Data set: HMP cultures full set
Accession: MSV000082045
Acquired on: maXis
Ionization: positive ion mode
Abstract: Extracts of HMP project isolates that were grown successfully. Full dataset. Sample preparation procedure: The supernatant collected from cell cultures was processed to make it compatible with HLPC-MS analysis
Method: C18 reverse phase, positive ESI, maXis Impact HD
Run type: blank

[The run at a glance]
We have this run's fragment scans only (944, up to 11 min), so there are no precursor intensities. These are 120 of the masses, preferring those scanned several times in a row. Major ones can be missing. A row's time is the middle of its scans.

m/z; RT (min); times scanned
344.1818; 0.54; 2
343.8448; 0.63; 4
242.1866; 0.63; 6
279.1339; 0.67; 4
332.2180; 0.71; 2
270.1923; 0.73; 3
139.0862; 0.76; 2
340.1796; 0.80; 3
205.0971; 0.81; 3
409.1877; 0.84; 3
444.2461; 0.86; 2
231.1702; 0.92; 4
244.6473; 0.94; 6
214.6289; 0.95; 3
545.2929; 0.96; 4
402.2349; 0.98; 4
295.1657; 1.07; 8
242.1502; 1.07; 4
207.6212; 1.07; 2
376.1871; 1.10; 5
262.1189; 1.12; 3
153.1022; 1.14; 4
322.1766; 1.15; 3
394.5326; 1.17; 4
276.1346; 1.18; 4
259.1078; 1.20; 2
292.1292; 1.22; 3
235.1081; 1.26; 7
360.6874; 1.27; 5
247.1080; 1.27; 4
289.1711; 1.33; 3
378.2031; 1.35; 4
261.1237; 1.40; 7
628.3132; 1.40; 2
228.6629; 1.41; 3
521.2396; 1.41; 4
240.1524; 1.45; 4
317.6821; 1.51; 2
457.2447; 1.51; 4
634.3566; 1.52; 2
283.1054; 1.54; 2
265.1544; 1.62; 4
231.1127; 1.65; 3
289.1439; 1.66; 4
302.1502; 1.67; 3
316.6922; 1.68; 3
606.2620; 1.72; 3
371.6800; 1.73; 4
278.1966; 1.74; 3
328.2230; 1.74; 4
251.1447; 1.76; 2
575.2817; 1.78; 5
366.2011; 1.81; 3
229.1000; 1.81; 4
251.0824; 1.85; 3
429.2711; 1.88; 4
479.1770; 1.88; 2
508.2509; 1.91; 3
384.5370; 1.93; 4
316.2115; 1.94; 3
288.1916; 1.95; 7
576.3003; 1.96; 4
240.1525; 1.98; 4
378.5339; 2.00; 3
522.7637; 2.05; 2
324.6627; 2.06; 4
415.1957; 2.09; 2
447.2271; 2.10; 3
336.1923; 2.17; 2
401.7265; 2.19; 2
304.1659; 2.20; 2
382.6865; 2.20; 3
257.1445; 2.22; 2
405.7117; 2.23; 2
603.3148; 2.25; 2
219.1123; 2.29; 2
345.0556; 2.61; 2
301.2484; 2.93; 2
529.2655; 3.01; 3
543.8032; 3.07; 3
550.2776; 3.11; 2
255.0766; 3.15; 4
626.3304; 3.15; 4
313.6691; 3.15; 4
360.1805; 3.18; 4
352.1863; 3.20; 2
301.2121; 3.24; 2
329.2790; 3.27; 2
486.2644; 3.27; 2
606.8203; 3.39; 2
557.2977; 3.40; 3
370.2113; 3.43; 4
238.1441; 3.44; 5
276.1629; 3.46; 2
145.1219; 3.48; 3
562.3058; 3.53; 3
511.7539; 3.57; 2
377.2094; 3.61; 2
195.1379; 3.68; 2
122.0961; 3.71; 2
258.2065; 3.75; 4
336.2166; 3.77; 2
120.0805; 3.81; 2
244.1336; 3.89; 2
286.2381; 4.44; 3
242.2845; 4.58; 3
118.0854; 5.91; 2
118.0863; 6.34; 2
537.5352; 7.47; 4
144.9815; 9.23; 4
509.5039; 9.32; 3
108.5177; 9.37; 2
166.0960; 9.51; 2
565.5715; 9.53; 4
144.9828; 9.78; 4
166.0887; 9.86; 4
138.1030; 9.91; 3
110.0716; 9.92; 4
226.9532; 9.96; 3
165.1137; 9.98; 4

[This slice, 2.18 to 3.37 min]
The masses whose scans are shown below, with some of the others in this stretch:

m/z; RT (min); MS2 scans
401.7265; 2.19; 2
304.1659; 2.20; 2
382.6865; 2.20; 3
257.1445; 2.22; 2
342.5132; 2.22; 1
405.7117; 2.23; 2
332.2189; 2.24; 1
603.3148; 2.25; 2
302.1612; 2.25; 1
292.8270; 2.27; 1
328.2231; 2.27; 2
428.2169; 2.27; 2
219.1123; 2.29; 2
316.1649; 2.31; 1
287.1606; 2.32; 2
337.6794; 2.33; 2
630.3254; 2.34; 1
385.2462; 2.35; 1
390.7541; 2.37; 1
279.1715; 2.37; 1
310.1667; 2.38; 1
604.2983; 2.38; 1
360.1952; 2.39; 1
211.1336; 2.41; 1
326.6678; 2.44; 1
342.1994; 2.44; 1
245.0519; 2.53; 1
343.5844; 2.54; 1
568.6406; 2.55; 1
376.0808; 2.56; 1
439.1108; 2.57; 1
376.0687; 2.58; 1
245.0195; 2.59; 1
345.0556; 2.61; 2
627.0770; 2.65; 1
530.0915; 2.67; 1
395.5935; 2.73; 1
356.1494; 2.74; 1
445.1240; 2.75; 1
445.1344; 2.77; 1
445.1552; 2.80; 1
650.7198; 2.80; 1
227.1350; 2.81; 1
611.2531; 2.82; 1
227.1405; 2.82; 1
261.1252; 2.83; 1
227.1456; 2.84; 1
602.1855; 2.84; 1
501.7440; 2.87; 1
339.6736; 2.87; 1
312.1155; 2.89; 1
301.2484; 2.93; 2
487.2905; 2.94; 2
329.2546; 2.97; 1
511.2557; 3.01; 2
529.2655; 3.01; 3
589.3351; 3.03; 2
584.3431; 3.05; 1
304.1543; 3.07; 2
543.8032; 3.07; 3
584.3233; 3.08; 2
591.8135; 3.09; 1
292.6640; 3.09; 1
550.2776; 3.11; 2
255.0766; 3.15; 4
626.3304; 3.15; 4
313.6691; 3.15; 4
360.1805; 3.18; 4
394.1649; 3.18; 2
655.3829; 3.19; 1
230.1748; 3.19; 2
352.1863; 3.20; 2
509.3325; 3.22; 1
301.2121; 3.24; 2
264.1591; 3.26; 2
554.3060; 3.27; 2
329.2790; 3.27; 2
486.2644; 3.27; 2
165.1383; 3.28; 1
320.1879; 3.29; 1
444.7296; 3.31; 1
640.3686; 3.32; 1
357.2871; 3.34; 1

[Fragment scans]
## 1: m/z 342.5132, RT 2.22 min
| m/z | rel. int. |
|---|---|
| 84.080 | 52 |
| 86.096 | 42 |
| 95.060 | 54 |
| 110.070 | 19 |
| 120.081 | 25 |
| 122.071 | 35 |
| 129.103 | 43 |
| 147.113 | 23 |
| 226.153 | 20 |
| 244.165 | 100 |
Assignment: Small ions: 120.081 C8H10N+, 95.060 C5H7N2+, 86.096 C5H12N+, 84.080 C5H10N+. Often a marker: 120.081 (phenylalanine immonium), 86.096 (leucine or isoleucine immonium), 84.080 (lysine or pipecolate immonium); isomers are possible.

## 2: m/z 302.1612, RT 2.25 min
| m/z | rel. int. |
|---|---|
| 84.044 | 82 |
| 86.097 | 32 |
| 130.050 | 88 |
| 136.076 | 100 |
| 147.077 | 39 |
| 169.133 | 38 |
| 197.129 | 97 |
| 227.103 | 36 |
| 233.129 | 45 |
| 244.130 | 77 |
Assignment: Small ions: 169.133 C9H17N2O+, 136.076 C8H10NO+, 130.050 C5H8NO3+, 86.097 C5H12N+, 84.044 C4H6NO+. Often a marker: 136.076 (tyrosine immonium), 86.097 (leucine or isoleucine immonium), 84.044 (glutamate or glutamine fragment); isomers are possible.

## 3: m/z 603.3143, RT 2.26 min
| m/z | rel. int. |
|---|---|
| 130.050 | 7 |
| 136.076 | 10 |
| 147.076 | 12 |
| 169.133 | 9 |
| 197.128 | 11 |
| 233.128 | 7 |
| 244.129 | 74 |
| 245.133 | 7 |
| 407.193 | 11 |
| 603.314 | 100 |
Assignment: Likely CC(C)C(N)C(=O)N1CCCC1C(=O)NC(Cc1ccc(O)cc1)C(=O)N1CCCC1C(=O)NC(CCC(N)=O)C(=O)O or a close isomer (C29H42N6O8, [M+H]+). Confidence 0.79.
Annotated peaks:
- 130.050 C5H8NO3+
- 136.076 C8H10NO+
- 147.076 C5H11N2O3+
- 169.133 C9H17N2O+
- 197.128 C10H17N2O2+
- 233.128 C13H17N2O2+
- 244.129 C10H18N3O4+
- 603.314 precursor

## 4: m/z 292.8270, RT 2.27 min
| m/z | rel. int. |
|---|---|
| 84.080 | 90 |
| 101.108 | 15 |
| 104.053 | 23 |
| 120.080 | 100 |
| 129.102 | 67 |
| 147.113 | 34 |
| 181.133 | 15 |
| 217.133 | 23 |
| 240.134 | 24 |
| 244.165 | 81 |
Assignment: Small ions: 84.080 C5H10N+. Often a marker: 84.080 (lysine or pipecolate immonium); isomers are possible.

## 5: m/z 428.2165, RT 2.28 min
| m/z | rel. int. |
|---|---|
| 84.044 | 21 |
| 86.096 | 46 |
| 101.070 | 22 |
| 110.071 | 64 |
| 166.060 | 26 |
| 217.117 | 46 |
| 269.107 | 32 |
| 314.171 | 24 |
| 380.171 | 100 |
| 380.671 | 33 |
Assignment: Small ions: 110.071 C5H8N3+, 101.070 C4H9N2O+, 86.096 C5H12N+, 84.044 C4H6NO+. Often a marker: 110.071 (histidine immonium), 86.096 (leucine or isoleucine immonium), 84.044 (glutamate or glutamine fragment); isomers are possible.

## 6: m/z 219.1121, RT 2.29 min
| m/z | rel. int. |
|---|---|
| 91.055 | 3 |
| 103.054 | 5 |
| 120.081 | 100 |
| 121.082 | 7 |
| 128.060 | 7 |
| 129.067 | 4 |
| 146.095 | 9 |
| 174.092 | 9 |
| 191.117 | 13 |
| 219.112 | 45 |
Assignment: Likely formula C12H14N2O2 ([M+H]+, ion C12H15N2O2+). This scan alone may not settle the call. Confidence 0.90.
Annotated peaks:
- 103.054 C8H7+
- 120.081 C8H10N+ loss of C4H5NO2
- 146.095 C10H12N+ loss of C2H3NO2
- 191.117 C11H15N2O+ loss of CO
- 219.112 precursor
Chance of each structure for C12H14N2O2 [M+H]+:
- Cyclo(L-Phe-Ala), CC1NC(=O)C(Cc2ccccc2)NC1=O 0.47
- not listed 0.53

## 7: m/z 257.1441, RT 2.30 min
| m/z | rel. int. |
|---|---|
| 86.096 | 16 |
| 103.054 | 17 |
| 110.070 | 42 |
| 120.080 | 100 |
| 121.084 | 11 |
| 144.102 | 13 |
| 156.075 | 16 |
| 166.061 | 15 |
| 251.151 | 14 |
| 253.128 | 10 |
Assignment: Small ions: 86.096 C5H12N+. Often a marker: 86.096 (leucine or isoleucine immonium); isomers are possible.

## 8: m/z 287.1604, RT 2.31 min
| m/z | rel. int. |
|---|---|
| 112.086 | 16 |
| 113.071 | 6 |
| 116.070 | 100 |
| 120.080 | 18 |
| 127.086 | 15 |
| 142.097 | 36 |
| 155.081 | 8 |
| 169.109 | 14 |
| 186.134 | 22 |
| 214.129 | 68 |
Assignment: Small ions: 155.081 C7H11N2O2+, 142.097 C6H12N3O+, 120.080 C8H10N+, 116.070 C5H10NO2+, 113.071 C5H9N2O+, 112.086 C5H10N3+. Often a marker: 120.080 (phenylalanine immonium); isomers are possible.

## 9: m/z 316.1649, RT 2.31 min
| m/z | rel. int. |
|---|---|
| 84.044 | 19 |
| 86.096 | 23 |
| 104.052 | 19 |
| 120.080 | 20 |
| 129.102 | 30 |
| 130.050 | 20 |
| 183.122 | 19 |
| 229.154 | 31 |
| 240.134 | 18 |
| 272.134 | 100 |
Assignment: Tentative composition C17H22N3O3+. Another ion of the same compound would help confirm this.

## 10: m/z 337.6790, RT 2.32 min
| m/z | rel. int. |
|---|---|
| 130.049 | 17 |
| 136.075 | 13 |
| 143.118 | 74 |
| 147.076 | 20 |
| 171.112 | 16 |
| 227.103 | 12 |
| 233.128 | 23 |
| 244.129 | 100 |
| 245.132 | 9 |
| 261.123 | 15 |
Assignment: Small ions: 136.075 C8H10NO+, 130.049 C5H8NO3+.

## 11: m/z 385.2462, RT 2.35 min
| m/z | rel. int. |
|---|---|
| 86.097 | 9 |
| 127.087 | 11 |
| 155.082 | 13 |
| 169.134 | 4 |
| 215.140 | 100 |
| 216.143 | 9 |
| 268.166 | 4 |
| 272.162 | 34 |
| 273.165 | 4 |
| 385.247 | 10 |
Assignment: Tentative composition C18H33N4O5+. This scan alone may not settle the call.

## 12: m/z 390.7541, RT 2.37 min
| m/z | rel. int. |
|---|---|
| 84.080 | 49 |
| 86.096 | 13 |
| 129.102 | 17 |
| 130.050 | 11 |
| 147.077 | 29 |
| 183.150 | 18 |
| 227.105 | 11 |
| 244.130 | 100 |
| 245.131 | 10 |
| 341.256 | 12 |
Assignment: Small ions: 129.102 C6H13N2O+, 86.096 C5H12N+, 84.080 C5H10N+. Often a marker: 84.080 (lysine or pipecolate immonium); isomers are possible.

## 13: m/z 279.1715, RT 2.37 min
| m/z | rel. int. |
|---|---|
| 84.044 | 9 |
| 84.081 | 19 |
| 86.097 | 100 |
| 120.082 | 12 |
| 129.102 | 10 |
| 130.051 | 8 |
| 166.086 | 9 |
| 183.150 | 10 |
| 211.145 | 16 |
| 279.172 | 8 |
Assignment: Likely formula C15H22N2O3 ([M+H]+, ion C15H23N2O3+). This scan alone may not settle the call. Confidence 0.78.
Annotated peaks:
- 84.044 C4H6NO+
- 84.081 C5H10N+
- 86.097 C5H12N+
- 129.102 C6H13N2O+
- 166.086 C9H12NO2+
- 183.150 C10H19N2O+ loss of C5H4O2
- 279.172 precursor

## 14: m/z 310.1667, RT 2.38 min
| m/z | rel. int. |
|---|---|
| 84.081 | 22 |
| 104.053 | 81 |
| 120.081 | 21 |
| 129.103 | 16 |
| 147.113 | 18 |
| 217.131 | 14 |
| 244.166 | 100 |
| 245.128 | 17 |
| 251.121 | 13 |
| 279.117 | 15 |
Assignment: Small ions: 120.081 C8H10N+, 84.081 C5H10N+. Often a marker: 120.081 (phenylalanine immonium), 84.081 (lysine or pipecolate immonium); isomers are possible. Ranked ion formulas (unconfirmed): C13H28NO5S+, score 0.26.

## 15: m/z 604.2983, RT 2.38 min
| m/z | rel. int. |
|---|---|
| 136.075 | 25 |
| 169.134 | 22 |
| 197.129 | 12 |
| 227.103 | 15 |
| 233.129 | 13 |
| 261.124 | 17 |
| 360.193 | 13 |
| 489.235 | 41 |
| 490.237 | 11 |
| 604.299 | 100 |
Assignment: Likely beta-casochemotide-1, CC(C)C(NC(=O)C1CCCN1C(=O)C(N)Cc1ccc(O)cc1)C(=O)NC(CCC(=O)O)C(=O)N1CCCC1C(=O)O or a close isomer (C29H41N5O9, [M+H]+). Confidence 0.77.
Annotated peaks:
- 136.075 C8H10NO+
- 169.134 C9H17N2O+
- 197.129 C10H17N2O2+
- 227.103 C10H15N2O4+
- 233.129 C13H17N2O2+
- 261.124 C17H15N3+•
- 604.299 precursor

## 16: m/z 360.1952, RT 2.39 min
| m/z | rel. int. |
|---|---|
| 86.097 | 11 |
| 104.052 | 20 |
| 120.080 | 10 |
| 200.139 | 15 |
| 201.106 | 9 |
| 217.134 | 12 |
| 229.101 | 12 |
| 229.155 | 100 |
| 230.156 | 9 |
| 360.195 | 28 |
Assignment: Composition C16H30N3O4S+; not identified further.

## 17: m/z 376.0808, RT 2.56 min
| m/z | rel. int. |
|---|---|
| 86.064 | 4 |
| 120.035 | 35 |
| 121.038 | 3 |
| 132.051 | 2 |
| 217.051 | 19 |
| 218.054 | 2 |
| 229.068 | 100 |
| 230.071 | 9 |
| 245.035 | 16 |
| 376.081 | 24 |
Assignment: Ranked ion formulas (unconfirmed): C13H18N3O8S+, score 0.55. Top candidate: [M+H]+ of C13H17N3O8S.

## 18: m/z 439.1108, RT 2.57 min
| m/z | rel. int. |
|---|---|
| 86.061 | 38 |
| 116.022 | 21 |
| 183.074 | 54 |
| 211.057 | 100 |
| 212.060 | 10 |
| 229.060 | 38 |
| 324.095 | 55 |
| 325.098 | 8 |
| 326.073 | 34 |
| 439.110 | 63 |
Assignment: Ranked ion formulas (unconfirmed): C20H20N2NaO8+, score 0.25.

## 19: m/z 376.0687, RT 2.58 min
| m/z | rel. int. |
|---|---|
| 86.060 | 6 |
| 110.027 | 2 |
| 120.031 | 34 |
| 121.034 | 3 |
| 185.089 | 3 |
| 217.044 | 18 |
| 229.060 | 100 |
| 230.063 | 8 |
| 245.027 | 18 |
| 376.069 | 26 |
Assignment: Small ions: 86.060 C4H8NO+.

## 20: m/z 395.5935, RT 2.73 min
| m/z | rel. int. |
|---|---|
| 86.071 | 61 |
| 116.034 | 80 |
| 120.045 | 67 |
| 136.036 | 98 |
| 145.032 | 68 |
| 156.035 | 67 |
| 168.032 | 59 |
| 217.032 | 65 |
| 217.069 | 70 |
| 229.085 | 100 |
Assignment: Small ions: 116.034 C4H6NO3+, 86.071 C3H8N3+.

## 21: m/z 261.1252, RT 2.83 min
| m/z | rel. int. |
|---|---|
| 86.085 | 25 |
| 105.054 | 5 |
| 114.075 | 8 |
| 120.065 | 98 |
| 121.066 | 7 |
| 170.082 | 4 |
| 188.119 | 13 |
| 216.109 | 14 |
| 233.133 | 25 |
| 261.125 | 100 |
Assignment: Small ions: 120.065 C4H10NO3+, 105.054 C4H9O3+.

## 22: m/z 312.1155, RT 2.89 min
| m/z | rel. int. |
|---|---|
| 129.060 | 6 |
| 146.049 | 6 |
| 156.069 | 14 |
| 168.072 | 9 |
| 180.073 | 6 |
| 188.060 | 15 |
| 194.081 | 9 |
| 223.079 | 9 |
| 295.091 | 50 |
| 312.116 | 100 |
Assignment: Precursor loses C5H8O4 to 180.073.

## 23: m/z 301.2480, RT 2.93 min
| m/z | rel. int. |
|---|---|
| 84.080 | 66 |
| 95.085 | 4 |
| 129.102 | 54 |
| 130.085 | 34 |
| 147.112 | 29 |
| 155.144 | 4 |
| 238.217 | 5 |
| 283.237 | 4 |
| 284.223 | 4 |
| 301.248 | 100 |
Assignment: [M+H]+ of C16H32N2O3; best candidate, uncertain: Lys-C10:0, CCCCCCCCCC(=O)NC(CCCCN)C(=O)O. Confidence 0.65. Likely class: Carboxylic acids and derivatives.
Annotated peaks:
- 84.080 C5H10N+
- 95.085 C7H11+
- 129.102 C6H13N2O+
- 130.085 C6H12NO2+
- 147.112 C6H15N2O2+
- 238.217 C15H28NO+ loss of CH5NO2
- 283.237 C16H31N2O2+ loss of H2O
- 301.248 precursor
Chance of each structure for C16H32N2O3 [M+H]+:
- Lys-C10:0, CCCCCCCCCC(=O)NC(CCCCN)C(=O)O 0.65
- not listed 0.35

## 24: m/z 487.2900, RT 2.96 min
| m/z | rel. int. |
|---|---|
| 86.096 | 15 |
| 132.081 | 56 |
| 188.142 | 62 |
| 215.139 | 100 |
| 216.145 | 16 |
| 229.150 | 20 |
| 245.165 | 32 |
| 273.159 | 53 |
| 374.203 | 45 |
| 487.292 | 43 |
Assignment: Likely formula C26H38N4O5 ([M+H]+, ion C26H39N4O5+). Confidence 0.72.
Annotated peaks:
- 86.096 C5H12N+
- 132.081 C9H10N+
- 188.142 C13H18N+
- 215.139 C10H19N2O3+
- 245.165 C15H21N2O+
- 273.159 C16H21N2O2+
- 487.292 precursor

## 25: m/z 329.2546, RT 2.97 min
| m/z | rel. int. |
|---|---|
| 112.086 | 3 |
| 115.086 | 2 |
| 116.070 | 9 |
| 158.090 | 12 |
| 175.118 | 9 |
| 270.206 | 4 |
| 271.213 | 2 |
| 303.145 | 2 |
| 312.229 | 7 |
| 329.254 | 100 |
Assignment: Tentatively C10:0 N-Acyl Arginine, CCCCCCCCCC(=O)NC(CCCNC(=N)N)C(=O)O or a related isomer (C16H32N4O3, [M+H]+). This structure is predicted, not taken from a compound database. Confidence 0.76.
Annotated peaks:
- 112.086 C5H10N3+
- 115.086 C5H11N2O+
- 116.070 C5H10NO2+
- 175.118 C6H15N4O2+
- 270.206 C15H28NO3+ loss of CH5N3
- 312.229 C16H30N3O3+ loss of NH3
- 329.254 precursor

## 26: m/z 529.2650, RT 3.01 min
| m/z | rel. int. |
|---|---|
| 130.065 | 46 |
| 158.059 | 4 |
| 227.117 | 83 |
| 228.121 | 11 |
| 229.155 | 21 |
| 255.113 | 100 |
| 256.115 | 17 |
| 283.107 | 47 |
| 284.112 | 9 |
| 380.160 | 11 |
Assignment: Tentative composition C27H37N4O7+. Another ion of the same compound would help confirm this. Confidence 0.88.
Annotated peaks:
- 130.065 C9H8N+
- 227.117 C14H15N2O+
- 229.155 C11H21N2O3+
- 255.113 C15H15N2O2+
- 283.107 C16H15N2O3+
- 380.160 C21H22N3O4+

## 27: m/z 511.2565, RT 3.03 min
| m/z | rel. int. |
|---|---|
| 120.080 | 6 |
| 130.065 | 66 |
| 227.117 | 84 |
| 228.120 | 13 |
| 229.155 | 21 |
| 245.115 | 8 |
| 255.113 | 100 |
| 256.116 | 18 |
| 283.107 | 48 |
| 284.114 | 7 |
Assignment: Likely formula C27H34N4O6 ([M+H]+, ion C27H35N4O6+). Confidence 0.93.
Annotated peaks:
- 120.080 C8H10N+
- 130.065 C9H8N+
- 227.117 C14H15N2O+
- 229.155 C11H21N2O3+
- 255.113 C15H15N2O2+
- 283.107 C16H15N2O3+

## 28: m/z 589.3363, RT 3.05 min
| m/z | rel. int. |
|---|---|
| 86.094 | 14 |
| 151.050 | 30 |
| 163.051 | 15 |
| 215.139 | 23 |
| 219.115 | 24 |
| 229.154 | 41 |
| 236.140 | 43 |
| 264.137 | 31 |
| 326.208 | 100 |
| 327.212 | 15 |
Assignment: Likely formula C29H44N6O7 ([M+H]+, ion C29H45N6O7+). Confidence 0.91.
Annotated peaks:
- 151.050 C7H7N2O2+
- 215.139 C10H19N2O3+
- 219.115 C17H15+
- 229.154 C11H21N2O3+
- 236.140 C14H20O3+•
- 264.137 C18H18NO+

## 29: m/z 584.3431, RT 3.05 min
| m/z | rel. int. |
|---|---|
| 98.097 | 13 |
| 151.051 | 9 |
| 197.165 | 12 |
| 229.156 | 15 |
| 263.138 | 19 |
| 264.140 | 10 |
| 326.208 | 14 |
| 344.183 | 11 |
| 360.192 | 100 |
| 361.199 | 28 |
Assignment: Likely formula C31H45N5O6 ([M+H]+, ion C31H46N5O6+). Confidence 0.92.
Annotated peaks:
- 229.156 C14H19N3+•
- 263.138 C14H19N2O3+
- 344.183 C18H24N4O3+•

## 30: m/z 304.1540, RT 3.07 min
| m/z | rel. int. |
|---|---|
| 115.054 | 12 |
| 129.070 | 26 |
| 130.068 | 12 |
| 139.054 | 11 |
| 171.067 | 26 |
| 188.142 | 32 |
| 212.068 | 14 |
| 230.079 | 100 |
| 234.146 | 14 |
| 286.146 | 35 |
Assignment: Composition C17H22NO4+; not identified further. Confidence 0.98.
Annotated peaks:
- 115.054 C9H7+
- 129.070 C10H9+
- 139.054 C11H7+
- 171.067 C11H9NO+•
- 230.079 C13H12NO3+ loss of C4H10O
Chance of each structure for C17H21NO4 [M+H]+:
- Hydromorphinol, CN1CCC23c4c5ccc(O)c4OC2C(O)CCC3(O)C1C5 0.07
- CCc1cc2c(cc1=COCC(C)C)NC=C(C(=O)O)C=2O 0.05
- CCC1C=c2c([nH]cc(C(=O)O)c2=O)=CC1=COCC(C)C 0.05
- not listed 0.83

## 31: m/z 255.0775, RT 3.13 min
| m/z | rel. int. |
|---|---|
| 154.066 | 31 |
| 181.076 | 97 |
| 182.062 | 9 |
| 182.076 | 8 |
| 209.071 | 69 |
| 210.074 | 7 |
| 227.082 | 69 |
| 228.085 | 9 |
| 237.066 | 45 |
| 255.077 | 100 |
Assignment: Likely formula C14H10N2O3 ([M+H]+, ion C14H11N2O3+). Confidence 0.97.
Annotated peaks:
- 154.066 C11H8N+
- 181.076 C12H9N2+ loss of C2H2O3
- 209.071 C13H9N2O+ loss of CH2O2
- 227.082 C13H11N2O2+ loss of CO
- 237.066 C14H9N2O2+ loss of H2O
- 255.077 precursor
Chance of each structure for C14H10N2O3 [M+H]+:
- 9H-Pyrido(3,4-b)indole-3-carboxylic acid, 1-acetyl-, CC(=O)c1nc(C(=O)O)cc2c1[nH]c1ccccc12 0.15
- O=C(O)c1cc2c([nH]c3ccccc32)c(C=CO)n1 (in silico) 0.10
- not listed 0.75

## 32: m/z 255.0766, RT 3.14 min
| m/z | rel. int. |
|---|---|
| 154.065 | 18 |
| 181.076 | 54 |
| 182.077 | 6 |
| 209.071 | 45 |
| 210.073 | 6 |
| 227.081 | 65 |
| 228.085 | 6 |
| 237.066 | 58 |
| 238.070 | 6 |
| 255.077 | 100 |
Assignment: Likely formula C14H10N2O3 ([M+H]+, ion C14H11N2O3+). Confidence 0.97.
Annotated peaks:
- 154.065 C11H8N+
- 181.076 C12H9N2+ loss of C2H2O3
- 209.071 C13H9N2O+ loss of CH2O2
- 227.081 C13H11N2O2+ loss of CO
- 237.066 C14H9N2O2+ loss of H2O
- 255.077 precursor
Chance of each structure for C14H10N2O3 [M+H]+:
- 9H-Pyrido(3,4-b)indole-3-carboxylic acid, 1-acetyl-, CC(=O)c1nc(C(=O)O)cc2c1[nH]c1ccccc12 0.15
- O=C(O)c1cc2c([nH]c3ccccc32)c(C=CO)n1 (in silico) 0.10
- not listed 0.75

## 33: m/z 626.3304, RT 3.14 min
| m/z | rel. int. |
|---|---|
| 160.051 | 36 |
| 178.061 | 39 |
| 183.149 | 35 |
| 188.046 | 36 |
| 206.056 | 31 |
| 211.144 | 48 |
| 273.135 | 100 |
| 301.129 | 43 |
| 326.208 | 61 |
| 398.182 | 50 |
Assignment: Likely formula C31H43N7O7 ([M+H]+, ion C31H44N7O7+). Confidence 0.96.
Annotated peaks:
- 160.051 C8H6N3O+
- 178.061 C8H8N3O2+
- 183.149 C10H19N2O+
- 188.046 C9H6N3O2+
- 206.056 C11H10O4+•
- 211.144 C11H19N2O2+
- 273.135 C14H17N4O2+
- 301.129 C15H17N4O3+

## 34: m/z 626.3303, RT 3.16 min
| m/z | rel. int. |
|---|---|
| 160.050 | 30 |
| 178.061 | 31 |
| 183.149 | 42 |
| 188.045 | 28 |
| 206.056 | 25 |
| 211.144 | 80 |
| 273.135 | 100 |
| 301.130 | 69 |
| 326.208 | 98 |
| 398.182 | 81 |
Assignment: Likely formula C31H43N7O7 ([M+H]+, ion C31H44N7O7+). Confidence 0.96. Likely class: Carboxylic acids and derivatives.
Annotated peaks:
- 160.050 C8H6N3O+
- 178.061 C8H8N3O2+
- 183.149 C10H19N2O+
- 188.045 C9H6N3O2+
- 206.056 C9H8N3O3+
- 211.144 C11H19N2O2+
- 273.135 C14H17N4O2+

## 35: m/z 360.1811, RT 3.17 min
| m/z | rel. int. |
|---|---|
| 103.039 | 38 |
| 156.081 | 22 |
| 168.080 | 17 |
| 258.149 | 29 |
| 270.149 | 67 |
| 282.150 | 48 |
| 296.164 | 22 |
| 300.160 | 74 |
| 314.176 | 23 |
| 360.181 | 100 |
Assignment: Likely formula C20H25NO5 ([M+H]+, ion C20H26NO5+). Confidence 0.96.
Annotated peaks:
- 103.039 C4H7O3+
- 156.081 C11H10N+
- 168.080 C12H10N+
- 258.149 C16H20NO2+
- 270.149 C17H20NO2+ loss of C3H6O3
- 296.164 C19H22NO2+ loss of CH2O2 + H2O
- 300.160 C18H22NO3+ loss of C2H4O2
- 360.181 precursor

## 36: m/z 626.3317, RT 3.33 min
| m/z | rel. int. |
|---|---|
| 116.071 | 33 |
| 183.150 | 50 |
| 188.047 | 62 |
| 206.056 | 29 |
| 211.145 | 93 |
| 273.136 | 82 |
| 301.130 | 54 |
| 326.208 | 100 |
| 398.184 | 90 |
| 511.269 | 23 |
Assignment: Likely formula C31H43N7O7 ([M+H]+, ion C31H44N7O7+). Confidence 0.95.
Annotated peaks:
- 116.071 C5H10NO2+
- 188.047 C11H8O3+•
- 206.056 C11H10O4+•
- 273.136 C16H19NO3+•
- 326.208 C17H24N7+
- 398.184 C22H26N2O5+•

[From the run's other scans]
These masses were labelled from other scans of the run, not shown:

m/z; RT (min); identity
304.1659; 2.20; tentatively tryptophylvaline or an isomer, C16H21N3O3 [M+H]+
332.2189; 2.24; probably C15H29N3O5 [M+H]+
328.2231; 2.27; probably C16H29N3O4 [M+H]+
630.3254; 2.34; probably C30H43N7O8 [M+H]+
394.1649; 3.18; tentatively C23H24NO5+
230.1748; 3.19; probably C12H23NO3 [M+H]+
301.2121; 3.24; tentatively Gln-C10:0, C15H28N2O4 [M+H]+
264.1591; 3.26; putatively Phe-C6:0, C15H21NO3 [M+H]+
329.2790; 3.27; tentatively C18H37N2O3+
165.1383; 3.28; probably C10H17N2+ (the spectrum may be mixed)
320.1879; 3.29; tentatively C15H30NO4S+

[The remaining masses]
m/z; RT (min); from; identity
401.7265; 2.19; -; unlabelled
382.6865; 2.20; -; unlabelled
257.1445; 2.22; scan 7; unlabelled
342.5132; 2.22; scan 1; unlabelled
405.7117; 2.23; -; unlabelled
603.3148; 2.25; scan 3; likely CC(C)C(N)C(=O)N1CCCC1C(=O)NC(Cc1ccc(O)cc1)C(=O)N1CCCC1C(=O)NC(CCC(N)=O)C(=O)O or an isomer, C29H42N6O8 [M+H]+
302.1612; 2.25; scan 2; unlabelled
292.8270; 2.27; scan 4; unlabelled
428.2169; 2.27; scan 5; unlabelled
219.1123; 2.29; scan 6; probably C12H14N2O2 [M+H]+
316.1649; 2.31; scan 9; tentatively C17H22N3O3+
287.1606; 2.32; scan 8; unlabelled
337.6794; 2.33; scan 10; unlabelled
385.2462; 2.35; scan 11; tentatively C18H33N4O5+
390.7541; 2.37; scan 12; unlabelled
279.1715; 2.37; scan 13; probably C15H22N2O3 [M+H]+
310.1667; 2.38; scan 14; unlabelled
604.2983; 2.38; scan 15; likely beta-casochemotide-1 or an isomer, C29H41N5O9 [M+H]+
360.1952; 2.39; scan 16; probably C16H30N3O4S+
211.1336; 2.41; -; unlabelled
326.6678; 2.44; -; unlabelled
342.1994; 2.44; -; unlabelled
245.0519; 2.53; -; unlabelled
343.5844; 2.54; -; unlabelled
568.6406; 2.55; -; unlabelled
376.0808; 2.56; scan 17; unlabelled
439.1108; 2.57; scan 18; unlabelled
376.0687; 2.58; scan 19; unlabelled
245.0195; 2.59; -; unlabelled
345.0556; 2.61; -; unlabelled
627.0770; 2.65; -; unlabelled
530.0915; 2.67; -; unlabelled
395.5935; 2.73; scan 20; unlabelled
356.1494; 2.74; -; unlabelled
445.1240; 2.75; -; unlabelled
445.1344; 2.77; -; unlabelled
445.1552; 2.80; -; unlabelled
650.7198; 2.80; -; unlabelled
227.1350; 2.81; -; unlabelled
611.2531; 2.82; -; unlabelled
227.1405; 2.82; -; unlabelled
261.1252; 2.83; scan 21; unlabelled
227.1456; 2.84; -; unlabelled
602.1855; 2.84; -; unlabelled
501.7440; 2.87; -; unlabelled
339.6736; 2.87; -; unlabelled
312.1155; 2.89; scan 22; unlabelled
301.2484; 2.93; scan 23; tentatively Lys-C10:0, C16H32N2O3 [M+H]+
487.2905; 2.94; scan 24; probably C26H38N4O5 [M+H]+
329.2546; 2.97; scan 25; tentatively C10:0 N-Acyl Arginine or an isomer, C16H32N4O3 [M+H]+
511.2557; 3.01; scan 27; probably C27H34N4O6 [M+H]+
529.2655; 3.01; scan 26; tentatively C27H37N4O7+
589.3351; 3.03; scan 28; probably C29H44N6O7 [M+H]+
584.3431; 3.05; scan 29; probably C31H45N5O6 [M+H]+
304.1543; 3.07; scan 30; C17H22NO4+
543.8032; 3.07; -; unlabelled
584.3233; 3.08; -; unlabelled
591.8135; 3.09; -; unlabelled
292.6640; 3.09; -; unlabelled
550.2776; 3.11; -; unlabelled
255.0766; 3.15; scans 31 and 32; probably C14H10N2O3 [M+H]+
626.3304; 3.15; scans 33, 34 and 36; probably C31H43N7O7 [M+H]+
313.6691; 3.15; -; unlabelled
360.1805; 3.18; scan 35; probably C20H25NO5 [M+H]+
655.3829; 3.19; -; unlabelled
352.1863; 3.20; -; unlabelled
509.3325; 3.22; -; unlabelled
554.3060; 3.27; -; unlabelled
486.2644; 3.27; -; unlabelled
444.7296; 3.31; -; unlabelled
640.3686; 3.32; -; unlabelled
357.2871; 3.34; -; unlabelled